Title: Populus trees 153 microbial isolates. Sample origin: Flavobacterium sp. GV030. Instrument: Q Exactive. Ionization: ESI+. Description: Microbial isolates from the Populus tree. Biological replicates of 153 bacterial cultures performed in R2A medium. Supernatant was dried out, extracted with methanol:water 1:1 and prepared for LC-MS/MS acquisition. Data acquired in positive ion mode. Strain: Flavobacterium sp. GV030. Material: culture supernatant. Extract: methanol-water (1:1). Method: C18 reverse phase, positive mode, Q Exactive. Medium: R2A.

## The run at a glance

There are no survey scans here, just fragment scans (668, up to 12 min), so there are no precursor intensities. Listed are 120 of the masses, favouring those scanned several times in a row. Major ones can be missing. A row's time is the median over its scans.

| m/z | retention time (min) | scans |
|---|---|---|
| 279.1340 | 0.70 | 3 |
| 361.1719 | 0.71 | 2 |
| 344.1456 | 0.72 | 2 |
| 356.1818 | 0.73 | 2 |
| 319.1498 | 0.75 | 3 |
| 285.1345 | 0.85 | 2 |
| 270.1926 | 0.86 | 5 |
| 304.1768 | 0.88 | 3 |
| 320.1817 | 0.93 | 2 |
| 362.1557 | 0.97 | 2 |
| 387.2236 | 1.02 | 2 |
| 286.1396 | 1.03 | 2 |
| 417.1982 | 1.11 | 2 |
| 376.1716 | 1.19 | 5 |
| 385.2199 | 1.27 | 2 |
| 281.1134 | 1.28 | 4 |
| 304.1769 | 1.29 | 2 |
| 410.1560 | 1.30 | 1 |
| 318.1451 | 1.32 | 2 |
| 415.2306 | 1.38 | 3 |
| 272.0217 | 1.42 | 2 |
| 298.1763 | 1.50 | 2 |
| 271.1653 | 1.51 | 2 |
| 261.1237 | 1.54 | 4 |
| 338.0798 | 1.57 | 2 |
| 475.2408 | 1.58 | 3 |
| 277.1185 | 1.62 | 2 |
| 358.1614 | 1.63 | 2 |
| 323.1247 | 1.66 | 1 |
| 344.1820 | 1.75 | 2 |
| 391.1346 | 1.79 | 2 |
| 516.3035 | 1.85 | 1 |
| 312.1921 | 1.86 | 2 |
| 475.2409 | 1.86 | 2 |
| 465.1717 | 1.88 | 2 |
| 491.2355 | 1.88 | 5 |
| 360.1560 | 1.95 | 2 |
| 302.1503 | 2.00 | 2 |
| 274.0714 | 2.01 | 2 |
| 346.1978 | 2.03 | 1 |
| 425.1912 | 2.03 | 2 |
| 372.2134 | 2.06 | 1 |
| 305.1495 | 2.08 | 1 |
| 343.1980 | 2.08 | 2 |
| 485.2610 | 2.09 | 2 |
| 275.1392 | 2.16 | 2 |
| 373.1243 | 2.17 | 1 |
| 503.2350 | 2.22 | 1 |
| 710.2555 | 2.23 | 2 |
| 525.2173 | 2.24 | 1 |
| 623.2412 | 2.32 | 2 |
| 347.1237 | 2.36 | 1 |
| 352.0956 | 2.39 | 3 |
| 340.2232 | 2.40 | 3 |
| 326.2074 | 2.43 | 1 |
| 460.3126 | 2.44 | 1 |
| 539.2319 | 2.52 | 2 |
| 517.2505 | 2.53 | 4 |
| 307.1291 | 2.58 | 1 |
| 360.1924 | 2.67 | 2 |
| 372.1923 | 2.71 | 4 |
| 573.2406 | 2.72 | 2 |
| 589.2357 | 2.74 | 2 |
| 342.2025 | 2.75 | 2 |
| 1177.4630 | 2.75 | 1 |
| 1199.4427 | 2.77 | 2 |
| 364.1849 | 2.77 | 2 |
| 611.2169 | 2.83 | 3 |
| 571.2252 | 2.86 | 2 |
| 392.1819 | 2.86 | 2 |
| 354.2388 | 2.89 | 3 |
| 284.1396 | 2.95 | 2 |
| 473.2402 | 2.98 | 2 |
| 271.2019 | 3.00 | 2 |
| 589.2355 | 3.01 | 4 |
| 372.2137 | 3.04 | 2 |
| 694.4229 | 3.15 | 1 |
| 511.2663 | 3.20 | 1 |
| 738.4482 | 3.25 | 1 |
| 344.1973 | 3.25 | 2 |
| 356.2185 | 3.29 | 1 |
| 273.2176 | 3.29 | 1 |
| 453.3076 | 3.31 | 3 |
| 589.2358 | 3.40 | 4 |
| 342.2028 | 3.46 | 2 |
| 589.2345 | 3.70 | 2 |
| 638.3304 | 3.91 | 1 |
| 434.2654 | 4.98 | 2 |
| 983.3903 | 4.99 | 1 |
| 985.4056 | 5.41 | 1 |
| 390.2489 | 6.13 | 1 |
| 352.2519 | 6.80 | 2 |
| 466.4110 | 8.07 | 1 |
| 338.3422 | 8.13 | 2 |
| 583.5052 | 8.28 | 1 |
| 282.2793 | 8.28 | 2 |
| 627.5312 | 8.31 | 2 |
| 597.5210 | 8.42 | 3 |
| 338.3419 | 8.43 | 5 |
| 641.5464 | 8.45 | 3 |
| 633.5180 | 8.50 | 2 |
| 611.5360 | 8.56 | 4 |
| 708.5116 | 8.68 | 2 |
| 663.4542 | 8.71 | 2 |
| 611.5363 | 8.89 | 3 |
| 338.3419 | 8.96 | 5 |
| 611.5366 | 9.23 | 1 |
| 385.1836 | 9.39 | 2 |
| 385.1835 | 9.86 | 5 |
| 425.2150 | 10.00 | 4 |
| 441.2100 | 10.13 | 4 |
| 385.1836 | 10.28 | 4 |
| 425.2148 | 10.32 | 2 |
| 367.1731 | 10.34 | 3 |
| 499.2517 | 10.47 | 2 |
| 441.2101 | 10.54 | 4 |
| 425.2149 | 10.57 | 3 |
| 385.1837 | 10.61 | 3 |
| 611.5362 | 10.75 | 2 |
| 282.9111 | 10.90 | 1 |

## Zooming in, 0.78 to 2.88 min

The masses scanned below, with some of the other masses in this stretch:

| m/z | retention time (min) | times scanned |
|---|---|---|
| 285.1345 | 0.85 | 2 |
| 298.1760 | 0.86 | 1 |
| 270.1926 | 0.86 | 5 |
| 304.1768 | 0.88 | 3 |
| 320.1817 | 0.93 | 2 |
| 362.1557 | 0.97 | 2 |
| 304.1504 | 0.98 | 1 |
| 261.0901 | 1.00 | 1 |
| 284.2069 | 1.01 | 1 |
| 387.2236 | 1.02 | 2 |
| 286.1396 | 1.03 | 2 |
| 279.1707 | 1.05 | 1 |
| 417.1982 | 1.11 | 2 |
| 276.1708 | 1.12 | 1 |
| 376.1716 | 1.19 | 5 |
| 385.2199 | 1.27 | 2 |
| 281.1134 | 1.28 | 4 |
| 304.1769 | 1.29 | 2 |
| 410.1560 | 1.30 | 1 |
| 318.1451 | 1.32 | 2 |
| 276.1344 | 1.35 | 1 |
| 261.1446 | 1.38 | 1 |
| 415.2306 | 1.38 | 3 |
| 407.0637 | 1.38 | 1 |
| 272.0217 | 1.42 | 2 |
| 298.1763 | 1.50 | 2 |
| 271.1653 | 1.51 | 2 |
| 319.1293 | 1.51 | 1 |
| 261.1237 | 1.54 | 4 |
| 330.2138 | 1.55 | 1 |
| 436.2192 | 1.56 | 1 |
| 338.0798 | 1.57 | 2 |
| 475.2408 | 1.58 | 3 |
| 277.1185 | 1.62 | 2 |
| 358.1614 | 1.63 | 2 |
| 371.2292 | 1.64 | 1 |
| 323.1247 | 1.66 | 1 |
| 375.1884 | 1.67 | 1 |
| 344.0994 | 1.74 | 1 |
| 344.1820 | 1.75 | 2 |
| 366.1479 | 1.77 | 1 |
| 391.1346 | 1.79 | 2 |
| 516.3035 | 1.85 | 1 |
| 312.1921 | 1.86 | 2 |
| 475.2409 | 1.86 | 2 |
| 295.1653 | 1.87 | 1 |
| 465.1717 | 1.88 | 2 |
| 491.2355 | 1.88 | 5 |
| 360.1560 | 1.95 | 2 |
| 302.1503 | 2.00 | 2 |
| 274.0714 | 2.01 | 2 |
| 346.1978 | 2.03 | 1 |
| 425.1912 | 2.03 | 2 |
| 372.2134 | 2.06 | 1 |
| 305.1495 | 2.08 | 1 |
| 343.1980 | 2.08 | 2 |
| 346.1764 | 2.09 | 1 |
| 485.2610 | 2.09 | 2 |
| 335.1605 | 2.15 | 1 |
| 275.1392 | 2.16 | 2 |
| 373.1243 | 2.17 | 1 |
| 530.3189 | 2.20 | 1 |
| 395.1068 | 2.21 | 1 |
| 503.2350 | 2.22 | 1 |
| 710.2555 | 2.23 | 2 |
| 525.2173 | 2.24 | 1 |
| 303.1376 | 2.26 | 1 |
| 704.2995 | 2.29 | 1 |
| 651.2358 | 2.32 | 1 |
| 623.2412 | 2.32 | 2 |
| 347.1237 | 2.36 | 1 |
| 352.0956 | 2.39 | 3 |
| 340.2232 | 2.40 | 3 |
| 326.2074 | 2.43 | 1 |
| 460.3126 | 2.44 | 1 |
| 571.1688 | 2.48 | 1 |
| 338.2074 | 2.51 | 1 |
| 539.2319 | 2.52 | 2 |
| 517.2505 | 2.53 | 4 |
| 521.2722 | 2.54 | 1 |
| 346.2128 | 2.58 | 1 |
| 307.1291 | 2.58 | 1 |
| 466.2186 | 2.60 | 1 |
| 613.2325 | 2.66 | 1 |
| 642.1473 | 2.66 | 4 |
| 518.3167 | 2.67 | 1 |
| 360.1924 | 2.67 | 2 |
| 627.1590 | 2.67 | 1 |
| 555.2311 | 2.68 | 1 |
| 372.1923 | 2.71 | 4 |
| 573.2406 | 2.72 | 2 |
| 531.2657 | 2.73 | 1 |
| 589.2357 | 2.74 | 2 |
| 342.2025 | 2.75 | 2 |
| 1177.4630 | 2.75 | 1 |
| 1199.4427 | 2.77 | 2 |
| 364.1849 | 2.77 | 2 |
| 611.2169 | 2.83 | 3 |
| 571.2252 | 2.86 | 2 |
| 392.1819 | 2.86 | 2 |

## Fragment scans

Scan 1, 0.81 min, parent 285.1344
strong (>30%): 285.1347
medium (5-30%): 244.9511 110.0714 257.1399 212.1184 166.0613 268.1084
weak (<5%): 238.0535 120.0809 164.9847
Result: Composition C15H17N4O2+; not identified further.
Peak formulas, by exact mass:
285.1347: C15H17N4O2+ precursor
268.1084: C15H14N3O2+
257.1399: C14H17N4O+
212.1184: C13H14N3+
166.0613: C7H8N3O2+
120.0809: C8H10N+
110.0714: C5H8N3+

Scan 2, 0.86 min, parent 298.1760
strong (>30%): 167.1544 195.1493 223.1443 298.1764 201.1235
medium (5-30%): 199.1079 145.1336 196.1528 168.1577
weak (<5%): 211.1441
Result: Tentative composition C14H24N3O4+.
Peak formulas, by exact mass:
298.1764: C14H24N3O4+ precursor
223.1443: C12H19N2O2+
211.1441: C11H19N2O2+
201.1235: C9H17N2O3+
199.1079: C9H15N2O3+
195.1493: C11H19N2O+
167.1544: C10H19N2+
145.1336: C7H17N2O+

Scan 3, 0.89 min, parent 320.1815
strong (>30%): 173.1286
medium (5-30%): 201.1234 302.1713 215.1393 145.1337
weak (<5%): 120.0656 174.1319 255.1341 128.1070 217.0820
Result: Ion C13H26N3O6+, likely [M+H]+ of C13H25N3O6; structure open.
Peak formulas, by exact mass:
302.1713: C13H24N3O5+
215.1393: C10H19N2O3+
201.1234: C9H17N2O3+
173.1286: C8H17N2O2+
145.1337: C7H17N2O+
120.0656: C4H10NO3+
Ranked candidates for C13H25N3O6 [M+H]+:
0.06 Ser-Leu-Thr, CC(C)CC(NC(=O)C(N)CO)C(=O)NC(C(=O)O)C(C)O
0.04 Ser-Ile-Thr, CCC(C)C(NC(=O)C(N)CO)C(=O)NC(C(=O)O)C(C)O
0.90 none of these

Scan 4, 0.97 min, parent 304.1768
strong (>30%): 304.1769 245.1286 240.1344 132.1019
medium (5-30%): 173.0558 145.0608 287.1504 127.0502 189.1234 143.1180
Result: [M+H]+ of C15H21N5O2; a weak lead is N=C(N)NCCCC1NC(=O)C(Cc2ccccc2)NC1=O or something close to it. Class: Carboxylic acids and derivatives.
Peak formulas, by exact mass:
304.1769: C15H22N5O2+ precursor
287.1504: C15H19N4O2+
245.1286: C14H17N2O2+
143.1180: C7H15N2O+
132.1019: C6H14NO2+
127.0502: C5H7N2O2+

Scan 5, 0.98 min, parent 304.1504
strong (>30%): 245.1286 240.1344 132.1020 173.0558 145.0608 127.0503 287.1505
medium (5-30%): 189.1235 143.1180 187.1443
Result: Ion C12H22N3O6+, likely [M+H]+ of C12H21N3O6; structure open.
Peak formulas, by exact mass:
240.1344: C11H18N3O3+
189.1235: C8H17N2O3+
187.1443: C9H19N2O2+
173.0558: C6H9N2O4+
145.0608: C5H9N2O3+
143.1180: C7H15N2O+
132.1020: C6H14NO2+
127.0503: C5H7N2O2+

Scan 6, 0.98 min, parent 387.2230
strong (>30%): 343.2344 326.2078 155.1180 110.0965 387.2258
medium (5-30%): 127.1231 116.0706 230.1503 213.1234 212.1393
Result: Ion C17H31N4O6+, likely [M+H]+ of C17H30N4O6; structure open. A better scan would help confirm this.
Peak formulas, by exact mass:
387.2258: C17H31N4O6+ precursor
343.2344: C16H31N4O4+
326.2078: C16H28N3O4+
230.1503: C10H20N3O3+
213.1234: C10H17N2O3+
212.1393: C10H18N3O2+
155.1180: C8H15N2O+
127.1231: C7H15N2+
116.0706: C5H10NO2+
110.0965: C7H12N+

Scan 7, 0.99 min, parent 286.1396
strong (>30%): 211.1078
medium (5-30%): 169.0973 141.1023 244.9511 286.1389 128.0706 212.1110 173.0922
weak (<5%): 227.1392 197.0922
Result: Ion C12H20N3O5+, likely [M+H]+ of C12H19N3O5; structure open.
Peak formulas, by exact mass:
286.1389: C12H20N3O5+ precursor
227.1392: C11H19N2O3+
211.1078: C10H15N2O3+
173.0922: C7H13N2O3+
169.0973: C8H13N2O2+
141.1023: C7H13N2O+
128.0706: C6H10NO2+

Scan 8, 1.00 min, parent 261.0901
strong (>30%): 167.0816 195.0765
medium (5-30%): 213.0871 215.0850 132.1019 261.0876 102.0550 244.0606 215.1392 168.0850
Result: Ion C10H17N2O4S+, likely [M+H]+ of C10H16N2O4S; structure open.
Peak formulas, by exact mass:
261.0876: C10H17N2O4S+ precursor
215.0850: C9H15N2O2S+
213.0871: C9H13N2O4+
195.0765: C9H11N2O3+
167.0816: C8H11N2O2+
132.1019: C6H14NO2+
102.0550: C4H8NO2+

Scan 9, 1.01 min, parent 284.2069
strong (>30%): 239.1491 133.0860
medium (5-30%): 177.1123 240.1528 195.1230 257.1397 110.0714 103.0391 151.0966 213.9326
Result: Tentative composition C12H30NO6+.
Peak formulas, by exact mass:
239.1491: C10H23O6+
195.1230: C8H19O5+
151.0966: C6H15O4+
133.0860: C6H13O3+
103.0391: C4H7O3+

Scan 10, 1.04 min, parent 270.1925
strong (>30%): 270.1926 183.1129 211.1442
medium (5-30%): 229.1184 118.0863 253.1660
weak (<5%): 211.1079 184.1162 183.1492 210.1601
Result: Ion C12H24N5O2+, likely [M+H]+ of C12H23N5O2; structure open.
Peak formulas, by exact mass:
270.1926: C12H24N5O2+ precursor
253.1660: C12H21N4O2+
211.1442: C11H19N2O2+
210.1601: C11H20N3O+
183.1492: C10H19N2O+
183.1129: C9H15N2O2+
118.0863: C5H12NO2+
Ranked candidates for C12H23N5O2 [M+H]+:
0.50 cyclo(L-Leu-Arg), CC(C)CC1NC(=O)C(CCCNC(=N)N)NC1=O
0.06 CCC(C)C1NC(=O)C(CCCNC(=N)N)NC1=O (in silico)
0.44 none of these

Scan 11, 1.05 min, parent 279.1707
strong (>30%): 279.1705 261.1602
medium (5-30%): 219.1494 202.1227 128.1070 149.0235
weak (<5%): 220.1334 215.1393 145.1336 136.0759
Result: Ion C15H23N2O3+, likely [M+H]+ of C15H22N2O3; structure open.
Peak formulas, by exact mass:
279.1705: C15H23N2O3+ precursor
261.1602: C15H21N2O2+
220.1334: C13H18NO2+
219.1494: C13H19N2O+
215.1393: C10H19N2O3+
202.1227: C13H16NO+
149.0235: C8H5O3+
145.1336: C7H17N2O+
136.0759: C8H10NO+
128.1070: C7H14NO+

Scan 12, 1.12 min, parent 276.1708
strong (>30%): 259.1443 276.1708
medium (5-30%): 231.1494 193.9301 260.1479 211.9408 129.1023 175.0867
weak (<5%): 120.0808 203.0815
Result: Ion C15H22N3O2+, likely [M+H]+ of C15H21N3O2; structure open.
Peak formulas, by exact mass:
276.1708: C15H22N3O2+ precursor
259.1443: C15H19N2O2+
231.1494: C14H19N2O+
203.0815: C11H11N2O2+
175.0867: C10H11N2O+
129.1023: C6H13N2O+
120.0808: C8H10N+
Ranked candidates for C15H21N3O2 [M+H]+:
0.39 3-(4-aminobutyl)-6-benzylpiperazine-2,5-dione, NCCCCC1NC(=O)C(Cc2ccccc2)NC1=O
0.61 none of these

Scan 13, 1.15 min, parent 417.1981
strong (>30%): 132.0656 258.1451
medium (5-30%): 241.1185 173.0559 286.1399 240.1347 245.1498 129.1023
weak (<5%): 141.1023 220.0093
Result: Ion C17H29N4O8+, likely [M+H]+ of C17H28N4O8; structure open.
Peak formulas, by exact mass:
286.1399: C12H20N3O5+
258.1451: C11H20N3O4+
245.1498: C11H21N2O4+
241.1185: C11H17N2O4+
240.1347: C11H18N3O3+
220.0093: C6H6NO8+
173.0559: C6H9N2O4+
141.1023: C7H13N2O+
132.0656: C5H10NO3+
129.1023: C6H13N2O+
Ranked candidates for C17H28N4O8 [M+H]+:
0.15 CCC(C)C(NC(=O)C(CC(=O)O)NC(=O)CN)C(=O)N1CC(O)CC1C(=O)O (in silico)
0.85 none of these

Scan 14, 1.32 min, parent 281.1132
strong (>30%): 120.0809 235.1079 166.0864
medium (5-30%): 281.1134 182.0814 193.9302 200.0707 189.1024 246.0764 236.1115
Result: [M+H]+ of C13H16N2O5. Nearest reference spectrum Asp-Phe, NC(CC(=O)O)C(=O)NC(Cc1ccccc1)C(=O)O; the fit is partial, so an isomer is as likely.
Peak formulas, by exact mass:
281.1134: C13H17N2O5+ precursor
246.0764: C13H12NO4+
235.1079: C12H15N2O3+
200.0707: C12H10NO2+
166.0864: C9H12NO2+
120.0809: C8H10N+

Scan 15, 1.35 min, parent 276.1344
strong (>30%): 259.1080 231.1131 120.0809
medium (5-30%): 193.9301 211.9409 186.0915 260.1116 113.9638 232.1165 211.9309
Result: Composition C14H18N3O3+; not identified further.
Peak formulas, by exact mass:
259.1080: C14H15N2O3+
231.1131: C13H15N2O2+
186.0915: C12H12NO+
120.0809: C8H10N+

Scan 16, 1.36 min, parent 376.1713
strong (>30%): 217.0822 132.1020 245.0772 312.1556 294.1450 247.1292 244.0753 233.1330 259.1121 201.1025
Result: Ion C15H26N3O8+, likely [M+H]+ of C15H25N3O8; structure open.
Peak formulas, by exact mass:
312.1556: C14H22N3O5+
294.1450: C14H20N3O4+
247.1292: C10H19N2O5+
245.0772: C9H13N2O6+
217.0822: C8H13N2O5+
201.1025: C12H13N2O+
132.1020: C6H14NO2+

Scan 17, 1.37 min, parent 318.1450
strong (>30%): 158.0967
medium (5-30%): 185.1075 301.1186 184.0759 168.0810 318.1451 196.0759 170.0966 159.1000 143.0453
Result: Ion C16H20N3O4+, likely [M+H]+ of C16H19N3O4; structure open.
Peak formulas, by exact mass:
318.1451: C16H20N3O4+ precursor
301.1186: C16H17N2O4+
196.0759: C13H10NO+
185.1075: C12H13N2+
184.0759: C12H10NO+
170.0966: C12H12N+
168.0810: C12H10N+
158.0967: C11H12N+
143.0453: C5H7N2O3+
Ranked candidates for C16H19N3O4 [M+H]+:
0.14 CC1NC(C(=O)NC(CO)C(=O)O)Cc2c1[nH]c1ccccc21 (in silico)
0.86 none of these

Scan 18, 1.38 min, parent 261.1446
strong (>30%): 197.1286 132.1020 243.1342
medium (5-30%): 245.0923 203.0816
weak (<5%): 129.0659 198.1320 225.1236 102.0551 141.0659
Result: Ion C11H21N2O5+, likely [M+H]+ of C11H20N2O5; structure open.
Peak formulas, by exact mass:
243.1342: C11H19N2O4+
197.1286: C10H17N2O2+
132.1020: C6H14NO2+
129.0659: C5H9N2O2+
Ranked candidates for C11H20N2O5 [M+H]+:
0.34 Glu-Leu, CC(C)CC(NC(=O)C(N)CCC(=O)O)C(=O)O
0.05 glutamylisoleucine, CCC(C)C(NC(=O)C(N)CCC(=O)O)C(=O)O
0.61 none of these

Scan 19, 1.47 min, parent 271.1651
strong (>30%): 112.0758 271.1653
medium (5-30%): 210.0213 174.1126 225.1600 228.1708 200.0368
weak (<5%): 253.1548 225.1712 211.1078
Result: Ion C13H23N2O4+, likely [M+H]+ of C13H22N2O4; structure open. A better scan would help confirm this.
Peak formulas, by exact mass:
271.1653: C13H23N2O4+ precursor
253.1548: C13H21N2O3+
225.1600: C12H21N2O2+
174.1126: C8H16NO3+
112.0758: C6H10NO+

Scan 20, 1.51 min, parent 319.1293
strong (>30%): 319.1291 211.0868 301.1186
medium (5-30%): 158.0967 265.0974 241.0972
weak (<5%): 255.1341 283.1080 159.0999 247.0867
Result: Tentative composition C16H19N2O5+.
Peak formulas, by exact mass:
319.1291: C16H19N2O5+ precursor
301.1186: C16H17N2O4+
283.1080: C16H15N2O3+
265.0974: C16H13N2O2+
247.0867: C16H11N2O+
241.0972: C14H13N2O2+
211.0868: C13H11N2O+
158.0967: C11H12N+

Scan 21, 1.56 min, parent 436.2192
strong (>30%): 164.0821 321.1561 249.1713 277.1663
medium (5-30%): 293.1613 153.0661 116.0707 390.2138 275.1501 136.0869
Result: Ion C20H30N5O6+, likely [M+H]+ of C20H29N5O6; structure open.
Peak formulas, by exact mass:
390.2138: C19H28N5O4+
321.1561: C15H21N4O4+
293.1613: C14H21N4O3+
277.1663: C14H21N4O2+
249.1713: C13H21N4O+
164.0821: C8H10N3O+
153.0661: C7H9N2O2+
136.0869: C7H10N3+
116.0707: C5H10NO2+

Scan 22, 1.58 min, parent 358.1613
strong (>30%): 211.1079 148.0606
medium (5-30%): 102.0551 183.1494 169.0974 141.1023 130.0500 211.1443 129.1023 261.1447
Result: Tentative composition C15H24N3O7+.
Peak formulas, by exact mass:
261.1447: C11H21N2O5+
211.1443: C11H19N2O2+
211.1079: C10H15N2O3+
183.1494: C10H19N2O+
169.0974: C8H13N2O2+
148.0606: C5H10NO4+
141.1023: C7H13N2O+
130.0500: C5H8NO3+
129.1023: C6H13N2O+
102.0551: C4H8NO2+

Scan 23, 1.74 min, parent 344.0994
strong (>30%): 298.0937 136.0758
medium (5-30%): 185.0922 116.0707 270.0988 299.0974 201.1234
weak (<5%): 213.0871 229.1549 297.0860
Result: Ion C15H14N5O5+, likely [M+H]+ of C15H13N5O5; structure open.
Peak formulas, by exact mass:
298.0937: C14H12N5O3+
270.0988: C13H12N5O2+
136.0758: C8H10NO+

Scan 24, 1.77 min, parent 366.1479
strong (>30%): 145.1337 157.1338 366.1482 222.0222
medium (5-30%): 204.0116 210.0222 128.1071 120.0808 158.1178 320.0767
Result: Candidate ion formulas, none certain: C17H24N3O4S+, score 0.59. The first would be C17H23N3O4S as [M+H]+. Under C17H24N3O4S+: fragment formulas: 222.0222 C10H8NO3S+, 210.0222 C9H8NO3S+, 204.0116 C10H6NO2S+, 158.1178 C8H16NO2+, 157.1338 C8H17N2O+, 145.1337 C7H17N2O+, 128.1071 C7H14NO+, 120.0808 C8H10N+.

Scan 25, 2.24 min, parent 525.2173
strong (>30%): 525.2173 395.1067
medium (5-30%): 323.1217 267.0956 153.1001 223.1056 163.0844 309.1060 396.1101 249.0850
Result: Ion C21H34N4NaO10+, likely [M+Na]+ of C21H34N4O10; structure open. This ion alone may not settle the call.
Peak formulas, by exact mass:
525.2173: C21H34N4NaO10+ precursor
395.1067: C15H20N2NaO9+
323.1217: C13H20N2NaO6+
309.1060: C12H18N2NaO6+
267.0956: C10H16N2NaO5+
249.0850: C10H14N2NaO4+
223.1056: C9H16N2NaO3+
163.0844: C7H12N2NaO+
153.1001: C6H14N2NaO+

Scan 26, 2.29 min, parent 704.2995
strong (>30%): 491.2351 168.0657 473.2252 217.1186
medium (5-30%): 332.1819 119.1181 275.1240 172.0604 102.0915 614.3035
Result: Candidate ion formulas, none certain: C29H46N5O15+, score 0.42. Fragments with one fitting formula: 172.0604 C7H10NO4+, 168.0657 C8H10NO3+, 119.1181 C5H15N2O+, 102.0915 C5H12NO+.

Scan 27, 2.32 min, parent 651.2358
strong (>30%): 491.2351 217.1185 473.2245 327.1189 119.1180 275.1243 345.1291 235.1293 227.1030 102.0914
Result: Candidate ion formulas, none certain: C25H39N4O16+, score 0.43. Fragments with one fitting formula: 119.1180 C5H15N2O+, 102.0914 C5H12NO+.

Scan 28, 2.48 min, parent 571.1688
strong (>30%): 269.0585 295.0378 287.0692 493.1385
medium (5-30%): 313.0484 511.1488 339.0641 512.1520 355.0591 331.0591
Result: Formula C24H23FN8O8 ([M+H]+), rings plus double bonds: 17. No structure assigned.
Peak formulas, by exact mass:
512.1520: C22H22N7O8+
511.1488: C22H20FN8O6+
493.1385: C22H18FN8O5+
355.0591: C15H8FN6O4+
339.0641: C15H8FN6O3+
331.0591: C13H8FN6O4+
313.0484: C13H6FN6O3+

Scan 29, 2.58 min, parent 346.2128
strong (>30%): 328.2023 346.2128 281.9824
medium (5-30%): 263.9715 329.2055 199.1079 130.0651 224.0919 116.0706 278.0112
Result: Tentative composition C19H28N3O3+.
Peak formulas, by exact mass:
346.2128: C19H28N3O3+ precursor
328.2023: C19H26N3O2+
199.1079: C9H15N2O3+
130.0651: C9H8N+
116.0706: C5H10NO2+

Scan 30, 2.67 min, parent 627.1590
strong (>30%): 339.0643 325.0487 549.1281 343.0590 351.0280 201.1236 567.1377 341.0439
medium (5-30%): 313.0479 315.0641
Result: Best formula C26H23FN8O10 as [M+H]+; not identified further.
Peak formulas, by exact mass:
567.1377: C24H20FN8O8+
549.1281: C24H18FN8O7+

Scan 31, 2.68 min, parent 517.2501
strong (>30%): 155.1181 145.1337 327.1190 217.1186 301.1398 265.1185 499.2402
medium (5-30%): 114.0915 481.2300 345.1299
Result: Ion C22H37N4O10+, likely [M+H]+ of C22H36N4O10; structure open.
Peak formulas, by exact mass:
499.2402: C22H35N4O9+
481.2300: C22H33N4O8+
345.1299: C14H21N2O8+
327.1190: C14H19N2O7+
301.1398: C13H21N2O6+
265.1185: C13H17N2O4+
217.1186: C9H17N2O4+
155.1181: C8H15N2O+
145.1337: C7H17N2O+
114.0915: C6H12NO+
Ranked candidates for C22H36N4O10 [M+H]+:
0.14 CC(=O)NCCCCCNC(=O)C(O)(CC(=O)O)CC(=O)NCCCCCN(O)C(=O)C=CC(=O)O (in silico)
0.86 none of these

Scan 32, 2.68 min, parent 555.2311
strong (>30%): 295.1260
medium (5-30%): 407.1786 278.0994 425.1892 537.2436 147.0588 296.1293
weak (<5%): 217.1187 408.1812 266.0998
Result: Candidate ion formulas, none certain: C27H36N2NaO9+, score 0.13.

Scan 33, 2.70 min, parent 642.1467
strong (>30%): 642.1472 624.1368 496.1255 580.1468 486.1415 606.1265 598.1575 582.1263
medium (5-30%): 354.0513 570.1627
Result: Level 4: C25H31F3NO13S+.
Peak formulas, by exact mass:
642.1472: C25H31F3NO13S+ precursor
624.1368: C25H29F3NO12S+
606.1265: C25H27F3NO11S+
598.1575: C24H31F3NO11S+
582.1263: C23H27F3NO11S+
580.1468: C24H29F3NO10S+
354.0513: C8H17FNO11S+

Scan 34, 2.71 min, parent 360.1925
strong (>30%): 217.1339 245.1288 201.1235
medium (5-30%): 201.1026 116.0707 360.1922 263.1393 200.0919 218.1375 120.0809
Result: [M+H]+ of C19H25N3O4; a weak lead is Pro-Phe-Pro, O=C(NC(Cc1ccccc1)C(=O)N1CCCC1C(=O)O)C1CCCN1 or something close to it.
Peak formulas, by exact mass:
360.1922: C19H26N3O4+ precursor
263.1393: C14H19N2O3+
245.1288: C14H17N2O2+
217.1339: C13H17N2O+
201.1235: C9H17N2O3+
201.1026: C12H13N2O+
200.0919: C9H14NO4+
120.0809: C8H10N+
116.0707: C5H10NO2+
Ranked candidates for C19H25N3O4 [M+H]+:
0.28 Pro-Phe-Pro, O=C(NC(Cc1ccccc1)C(=O)N1CCCC1C(=O)O)C1CCCN1
0.22 Phe-Pro-Pro, NC(Cc1ccccc1)C(=O)N1CCCC1C(=O)N1CCCC1C(=O)O
0.50 none of these

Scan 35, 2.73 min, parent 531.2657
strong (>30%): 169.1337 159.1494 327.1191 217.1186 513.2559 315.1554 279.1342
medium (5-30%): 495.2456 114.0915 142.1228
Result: Ion C23H39N4O10+, likely [M+H]+ of C23H38N4O10; structure open.
Peak formulas, by exact mass:
513.2559: C23H37N4O9+
495.2456: C23H35N4O8+
327.1191: C14H19N2O7+
315.1554: C14H23N2O6+
279.1342: C14H19N2O4+
217.1186: C9H17N2O4+
169.1337: C9H17N2O+
159.1494: C8H19N2O+
142.1228: C8H16NO+
114.0915: C6H12NO+

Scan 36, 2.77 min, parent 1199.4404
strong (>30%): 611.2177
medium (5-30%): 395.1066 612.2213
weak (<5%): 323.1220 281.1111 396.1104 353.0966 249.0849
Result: Tentative composition C48H72N8NaO26+. Some main peaks are unassigned, so the spectrum may be mixed.

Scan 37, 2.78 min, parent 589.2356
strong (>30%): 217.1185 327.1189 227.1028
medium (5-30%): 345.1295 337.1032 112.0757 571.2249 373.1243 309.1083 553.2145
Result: Tentative composition C24H37N4O13+.
Peak formulas, by exact mass:
571.2249: C24H35N4O12+
553.2145: C24H33N4O11+
373.1243: C15H21N2O9+
345.1295: C14H21N2O8+
337.1032: C15H17N2O7+
327.1189: C14H19N2O7+
309.1083: C14H17N2O6+
227.1028: C10H15N2O4+
217.1185: C9H17N2O4+
112.0757: C6H10NO+

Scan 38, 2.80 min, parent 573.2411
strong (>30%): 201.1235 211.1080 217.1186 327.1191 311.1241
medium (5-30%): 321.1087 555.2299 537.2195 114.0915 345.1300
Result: Tentative composition C24H37N4O12+.
Peak formulas, by exact mass:
555.2299: C24H35N4O11+
537.2195: C24H33N4O10+
345.1300: C14H21N2O8+
327.1191: C14H19N2O7+
321.1087: C15H17N2O6+
311.1241: C14H19N2O6+
217.1186: C9H17N2O4+
211.1080: C10H15N2O3+
201.1235: C9H17N2O3+
114.0915: C6H12NO+

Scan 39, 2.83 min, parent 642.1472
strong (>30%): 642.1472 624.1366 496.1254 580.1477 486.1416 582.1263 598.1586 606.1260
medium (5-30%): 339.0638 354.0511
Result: Losses from the precursor: H2O to 624.1366, 2 H2O to 606.1260, CO2 to 598.1586, C2H4O2 to 582.1263.

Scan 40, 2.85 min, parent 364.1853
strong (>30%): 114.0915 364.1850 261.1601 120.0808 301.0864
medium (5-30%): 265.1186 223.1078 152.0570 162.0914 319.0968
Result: Ion C16H27N3NaO5+, likely [M+Na]+ of C16H27N3O5; structure open. A better scan would help confirm this.
Peak formulas, by exact mass:
364.1850: C16H27N3NaO5+ precursor
265.1186: C13H17N2O4+
261.1601: C15H21N2O2+
223.1078: C11H15N2O3+
162.0914: C10H12NO+
120.0808: C8H10N+
114.0915: C6H12NO+

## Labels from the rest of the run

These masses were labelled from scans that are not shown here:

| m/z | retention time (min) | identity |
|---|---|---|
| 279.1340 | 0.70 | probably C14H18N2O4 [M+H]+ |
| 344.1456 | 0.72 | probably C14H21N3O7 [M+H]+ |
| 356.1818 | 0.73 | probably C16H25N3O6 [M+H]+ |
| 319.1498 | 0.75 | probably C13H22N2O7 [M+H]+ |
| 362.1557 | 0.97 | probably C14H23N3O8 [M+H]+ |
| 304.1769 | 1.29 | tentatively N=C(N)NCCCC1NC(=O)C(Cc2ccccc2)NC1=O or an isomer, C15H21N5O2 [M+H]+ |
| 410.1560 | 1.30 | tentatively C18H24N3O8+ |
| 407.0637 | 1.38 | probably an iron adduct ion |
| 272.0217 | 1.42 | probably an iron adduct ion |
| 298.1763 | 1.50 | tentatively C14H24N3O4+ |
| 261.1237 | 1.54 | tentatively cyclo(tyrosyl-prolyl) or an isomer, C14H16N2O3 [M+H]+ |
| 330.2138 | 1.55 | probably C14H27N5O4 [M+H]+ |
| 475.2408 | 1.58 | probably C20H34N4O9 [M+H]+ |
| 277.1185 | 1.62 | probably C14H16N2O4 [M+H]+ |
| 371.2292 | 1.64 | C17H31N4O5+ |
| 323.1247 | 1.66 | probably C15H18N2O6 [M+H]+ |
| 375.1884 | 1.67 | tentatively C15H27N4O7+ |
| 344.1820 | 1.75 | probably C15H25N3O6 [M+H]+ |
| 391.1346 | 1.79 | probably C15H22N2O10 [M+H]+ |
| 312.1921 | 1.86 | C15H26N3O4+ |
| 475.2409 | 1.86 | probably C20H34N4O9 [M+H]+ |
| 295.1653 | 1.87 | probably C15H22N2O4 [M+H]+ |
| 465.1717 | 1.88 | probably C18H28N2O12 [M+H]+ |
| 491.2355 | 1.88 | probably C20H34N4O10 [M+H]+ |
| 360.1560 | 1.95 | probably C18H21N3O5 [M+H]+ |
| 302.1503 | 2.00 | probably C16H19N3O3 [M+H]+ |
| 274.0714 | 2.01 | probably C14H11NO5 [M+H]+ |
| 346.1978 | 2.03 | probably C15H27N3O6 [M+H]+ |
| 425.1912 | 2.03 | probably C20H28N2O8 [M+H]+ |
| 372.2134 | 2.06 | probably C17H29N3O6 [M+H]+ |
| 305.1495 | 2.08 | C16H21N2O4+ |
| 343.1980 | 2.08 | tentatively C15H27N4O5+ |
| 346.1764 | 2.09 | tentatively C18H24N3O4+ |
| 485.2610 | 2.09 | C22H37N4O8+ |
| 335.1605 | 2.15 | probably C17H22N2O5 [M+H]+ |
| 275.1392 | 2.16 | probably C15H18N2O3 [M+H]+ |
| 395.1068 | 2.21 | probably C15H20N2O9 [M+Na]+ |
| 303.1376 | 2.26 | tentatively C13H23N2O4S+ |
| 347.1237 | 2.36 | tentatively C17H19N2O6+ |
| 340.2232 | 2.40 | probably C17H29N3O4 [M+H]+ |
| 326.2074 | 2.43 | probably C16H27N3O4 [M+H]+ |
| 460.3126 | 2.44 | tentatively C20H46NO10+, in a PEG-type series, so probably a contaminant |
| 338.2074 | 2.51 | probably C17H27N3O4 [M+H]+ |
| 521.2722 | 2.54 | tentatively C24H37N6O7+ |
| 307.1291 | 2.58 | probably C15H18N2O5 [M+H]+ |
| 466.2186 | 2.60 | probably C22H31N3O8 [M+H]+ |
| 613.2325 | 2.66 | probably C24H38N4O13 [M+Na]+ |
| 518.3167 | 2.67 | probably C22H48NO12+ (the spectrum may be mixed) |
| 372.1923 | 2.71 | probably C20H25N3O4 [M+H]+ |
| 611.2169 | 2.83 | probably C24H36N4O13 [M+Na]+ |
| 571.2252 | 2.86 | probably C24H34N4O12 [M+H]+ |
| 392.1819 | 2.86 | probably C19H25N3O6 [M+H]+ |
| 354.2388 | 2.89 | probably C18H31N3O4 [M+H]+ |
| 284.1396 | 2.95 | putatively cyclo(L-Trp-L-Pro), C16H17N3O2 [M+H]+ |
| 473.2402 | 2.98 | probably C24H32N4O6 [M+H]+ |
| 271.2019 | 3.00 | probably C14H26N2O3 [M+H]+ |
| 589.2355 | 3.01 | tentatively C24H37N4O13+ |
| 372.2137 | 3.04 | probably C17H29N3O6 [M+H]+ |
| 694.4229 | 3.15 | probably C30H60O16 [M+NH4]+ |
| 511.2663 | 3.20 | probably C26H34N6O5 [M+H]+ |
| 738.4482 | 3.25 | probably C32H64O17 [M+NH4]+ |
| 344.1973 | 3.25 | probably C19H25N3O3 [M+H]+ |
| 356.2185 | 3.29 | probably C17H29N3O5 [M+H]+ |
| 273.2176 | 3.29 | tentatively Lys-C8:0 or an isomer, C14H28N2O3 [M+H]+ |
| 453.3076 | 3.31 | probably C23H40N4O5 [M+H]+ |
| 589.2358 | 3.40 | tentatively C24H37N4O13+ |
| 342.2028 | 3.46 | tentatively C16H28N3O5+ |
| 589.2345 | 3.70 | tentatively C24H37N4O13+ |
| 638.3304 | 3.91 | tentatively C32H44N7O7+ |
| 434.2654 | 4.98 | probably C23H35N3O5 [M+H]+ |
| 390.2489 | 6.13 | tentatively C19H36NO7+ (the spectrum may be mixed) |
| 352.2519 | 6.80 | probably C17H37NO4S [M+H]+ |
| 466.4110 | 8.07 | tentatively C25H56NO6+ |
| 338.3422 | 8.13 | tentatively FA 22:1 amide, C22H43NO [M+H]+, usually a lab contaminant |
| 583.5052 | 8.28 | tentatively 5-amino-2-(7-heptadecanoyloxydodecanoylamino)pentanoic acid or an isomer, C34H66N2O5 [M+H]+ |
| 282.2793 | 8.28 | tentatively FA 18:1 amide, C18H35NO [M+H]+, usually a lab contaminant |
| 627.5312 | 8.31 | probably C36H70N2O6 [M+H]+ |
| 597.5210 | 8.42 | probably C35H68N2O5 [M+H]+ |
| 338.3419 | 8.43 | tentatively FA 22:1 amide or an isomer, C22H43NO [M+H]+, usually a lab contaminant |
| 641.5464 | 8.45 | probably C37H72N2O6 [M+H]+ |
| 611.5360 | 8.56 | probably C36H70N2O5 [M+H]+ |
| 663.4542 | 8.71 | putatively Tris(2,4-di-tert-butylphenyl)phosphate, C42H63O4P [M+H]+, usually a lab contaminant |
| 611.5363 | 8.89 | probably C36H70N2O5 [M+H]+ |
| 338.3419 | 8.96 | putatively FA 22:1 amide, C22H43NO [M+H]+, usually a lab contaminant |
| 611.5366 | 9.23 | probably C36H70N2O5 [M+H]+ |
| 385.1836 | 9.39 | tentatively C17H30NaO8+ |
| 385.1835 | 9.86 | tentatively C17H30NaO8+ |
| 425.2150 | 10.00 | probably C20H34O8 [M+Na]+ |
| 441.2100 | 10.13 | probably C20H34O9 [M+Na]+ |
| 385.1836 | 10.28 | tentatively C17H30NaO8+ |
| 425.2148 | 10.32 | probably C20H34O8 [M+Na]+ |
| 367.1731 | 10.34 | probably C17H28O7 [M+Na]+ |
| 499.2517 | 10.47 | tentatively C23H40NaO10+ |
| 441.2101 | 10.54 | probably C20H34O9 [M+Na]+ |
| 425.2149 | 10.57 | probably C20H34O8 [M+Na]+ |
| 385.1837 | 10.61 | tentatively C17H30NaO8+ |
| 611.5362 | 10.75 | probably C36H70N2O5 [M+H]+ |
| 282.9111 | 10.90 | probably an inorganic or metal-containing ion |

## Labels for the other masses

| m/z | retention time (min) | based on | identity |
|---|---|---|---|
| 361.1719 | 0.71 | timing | probably [M+NH4]+ of the molecule that gives 344.1456 (C14H21N3O7) |
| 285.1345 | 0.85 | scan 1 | C15H17N4O2+ |
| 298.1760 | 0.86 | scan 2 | tentatively C14H24N3O4+ |
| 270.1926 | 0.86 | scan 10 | probably C12H23N5O2 [M+H]+ |
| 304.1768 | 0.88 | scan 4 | tentatively N=C(N)NCCCC1NC(=O)C(Cc2ccccc2)NC1=O or an isomer, C15H21N5O2 [M+H]+ |
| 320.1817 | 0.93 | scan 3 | probably C13H25N3O6 [M+H]+ |
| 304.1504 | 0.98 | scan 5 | probably C12H21N3O6 [M+H]+ |
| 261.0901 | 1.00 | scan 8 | probably C10H16N2O4S [M+H]+ |
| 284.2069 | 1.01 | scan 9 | tentatively C12H30NO6+ |
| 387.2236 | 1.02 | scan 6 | probably C17H30N4O6 [M+H]+ |
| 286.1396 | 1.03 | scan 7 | probably C12H19N3O5 [M+H]+ |
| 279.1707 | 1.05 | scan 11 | probably C15H22N2O3 [M+H]+ |
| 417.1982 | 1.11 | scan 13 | probably C17H28N4O8 [M+H]+ |
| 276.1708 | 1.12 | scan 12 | probably C15H21N3O2 [M+H]+ |
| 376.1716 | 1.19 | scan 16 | probably C15H25N3O8 [M+H]+ |
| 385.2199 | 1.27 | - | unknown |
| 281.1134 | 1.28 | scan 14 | tentatively Asp-Phe or an isomer, C13H16N2O5 [M+H]+ |
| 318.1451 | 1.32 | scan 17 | probably C16H19N3O4 [M+H]+ |
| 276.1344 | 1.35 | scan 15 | C14H18N3O3+ |
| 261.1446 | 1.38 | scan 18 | probably C11H20N2O5 [M+H]+ |
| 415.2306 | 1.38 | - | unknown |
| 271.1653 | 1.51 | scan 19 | probably C13H22N2O4 [M+H]+ |
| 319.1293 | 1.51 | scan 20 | tentatively C16H19N2O5+ |
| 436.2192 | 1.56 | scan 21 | probably C20H29N5O6 [M+H]+ |
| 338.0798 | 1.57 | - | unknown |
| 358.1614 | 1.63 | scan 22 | tentatively C15H24N3O7+ |
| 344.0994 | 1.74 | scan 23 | probably C15H13N5O5 [M+H]+ |
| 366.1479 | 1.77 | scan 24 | unknown |
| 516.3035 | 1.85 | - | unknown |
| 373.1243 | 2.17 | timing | probably [M+H]+ of the molecule that gives 395.1068 (C15H20N2O9) |
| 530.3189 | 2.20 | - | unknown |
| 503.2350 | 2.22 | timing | probably [M+H]+ of the molecule that gives 525.2173 (C21H34N4O10) |
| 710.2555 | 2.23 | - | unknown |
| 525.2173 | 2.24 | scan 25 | probably C21H34N4O10 [M+Na]+ |
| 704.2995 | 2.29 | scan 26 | unknown |
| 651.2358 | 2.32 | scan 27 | unknown |
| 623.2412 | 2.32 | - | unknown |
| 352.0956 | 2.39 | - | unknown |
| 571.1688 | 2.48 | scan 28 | probably C24H23FN8O8 [M+H]+ |
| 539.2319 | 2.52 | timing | probably [M+Na]+ of the molecule that gives 517.2505 (C22H36N4O10) |
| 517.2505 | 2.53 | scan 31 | probably C22H36N4O10 [M+H]+ |
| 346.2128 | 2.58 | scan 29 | tentatively C19H28N3O3+ |
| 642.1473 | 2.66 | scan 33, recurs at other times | C25H31F3NO13S+ (perhaps background, or a peak's tail) |
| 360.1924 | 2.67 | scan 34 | tentatively Pro-Phe-Pro or an isomer, C19H25N3O4 [M+H]+ |
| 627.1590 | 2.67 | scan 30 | probably C26H23FN8O10 [M+H]+ |
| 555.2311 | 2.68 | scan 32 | unknown |
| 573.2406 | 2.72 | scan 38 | tentatively C24H37N4O12+ |
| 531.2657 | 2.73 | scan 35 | probably C23H38N4O10 [M+H]+ |
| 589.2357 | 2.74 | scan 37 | tentatively C24H37N4O13+ |
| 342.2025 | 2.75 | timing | probably [M+H]+ of the molecule that gives 364.1849 (C16H27N3O5) |
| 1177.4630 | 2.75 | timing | probably [2M+H]+ of the molecule that gives 611.2169 (C24H36N4O13) |
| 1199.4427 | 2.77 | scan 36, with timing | probably [2M+Na]+ of the molecule that gives 611.2169 (C24H36N4O13) |
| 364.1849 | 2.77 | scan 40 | probably C16H27N3O5 [M+Na]+ |
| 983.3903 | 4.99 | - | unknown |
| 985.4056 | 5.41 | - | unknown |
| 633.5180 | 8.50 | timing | probably [M+Na]+ of the molecule that gives 611.5360 (C36H70N2O5) |
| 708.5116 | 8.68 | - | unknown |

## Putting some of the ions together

- At 0.72 min, 2 masses probably come from one molecule, C14H21N3O7: 344.1456 [M+H]+ and 361.1719 [M+NH4]+.
- At 2.21 min, 2 masses probably come from one molecule, C15H20N2O9: 395.1068 [M+Na]+ and 373.1243 [M+H]+.
- At 2.24 min, 2 masses probably come from one molecule, C21H34N4O10: 525.2173 [M+Na]+ and 503.2350 [M+H]+.
- At 2.53 min, 2 masses probably come from one molecule, C22H36N4O10: 517.2505 [M+H]+ and 539.2319 [M+Na]+.
- At 2.77 min, 2 masses probably come from one molecule, C16H27N3O5: 364.1849 [M+Na]+ and 342.2025 [M+H]+.
- At 2.83 min, 3 masses probably come from one molecule, C24H36N4O13: 611.2169 [M+Na]+, 1177.4630 [2M+H]+ and 1199.4427 [2M+Na]+.
- At 8.56 min, 2 masses probably come from one molecule, C36H70N2O5: 611.5360 [M+H]+ and 633.5180 [M+Na]+.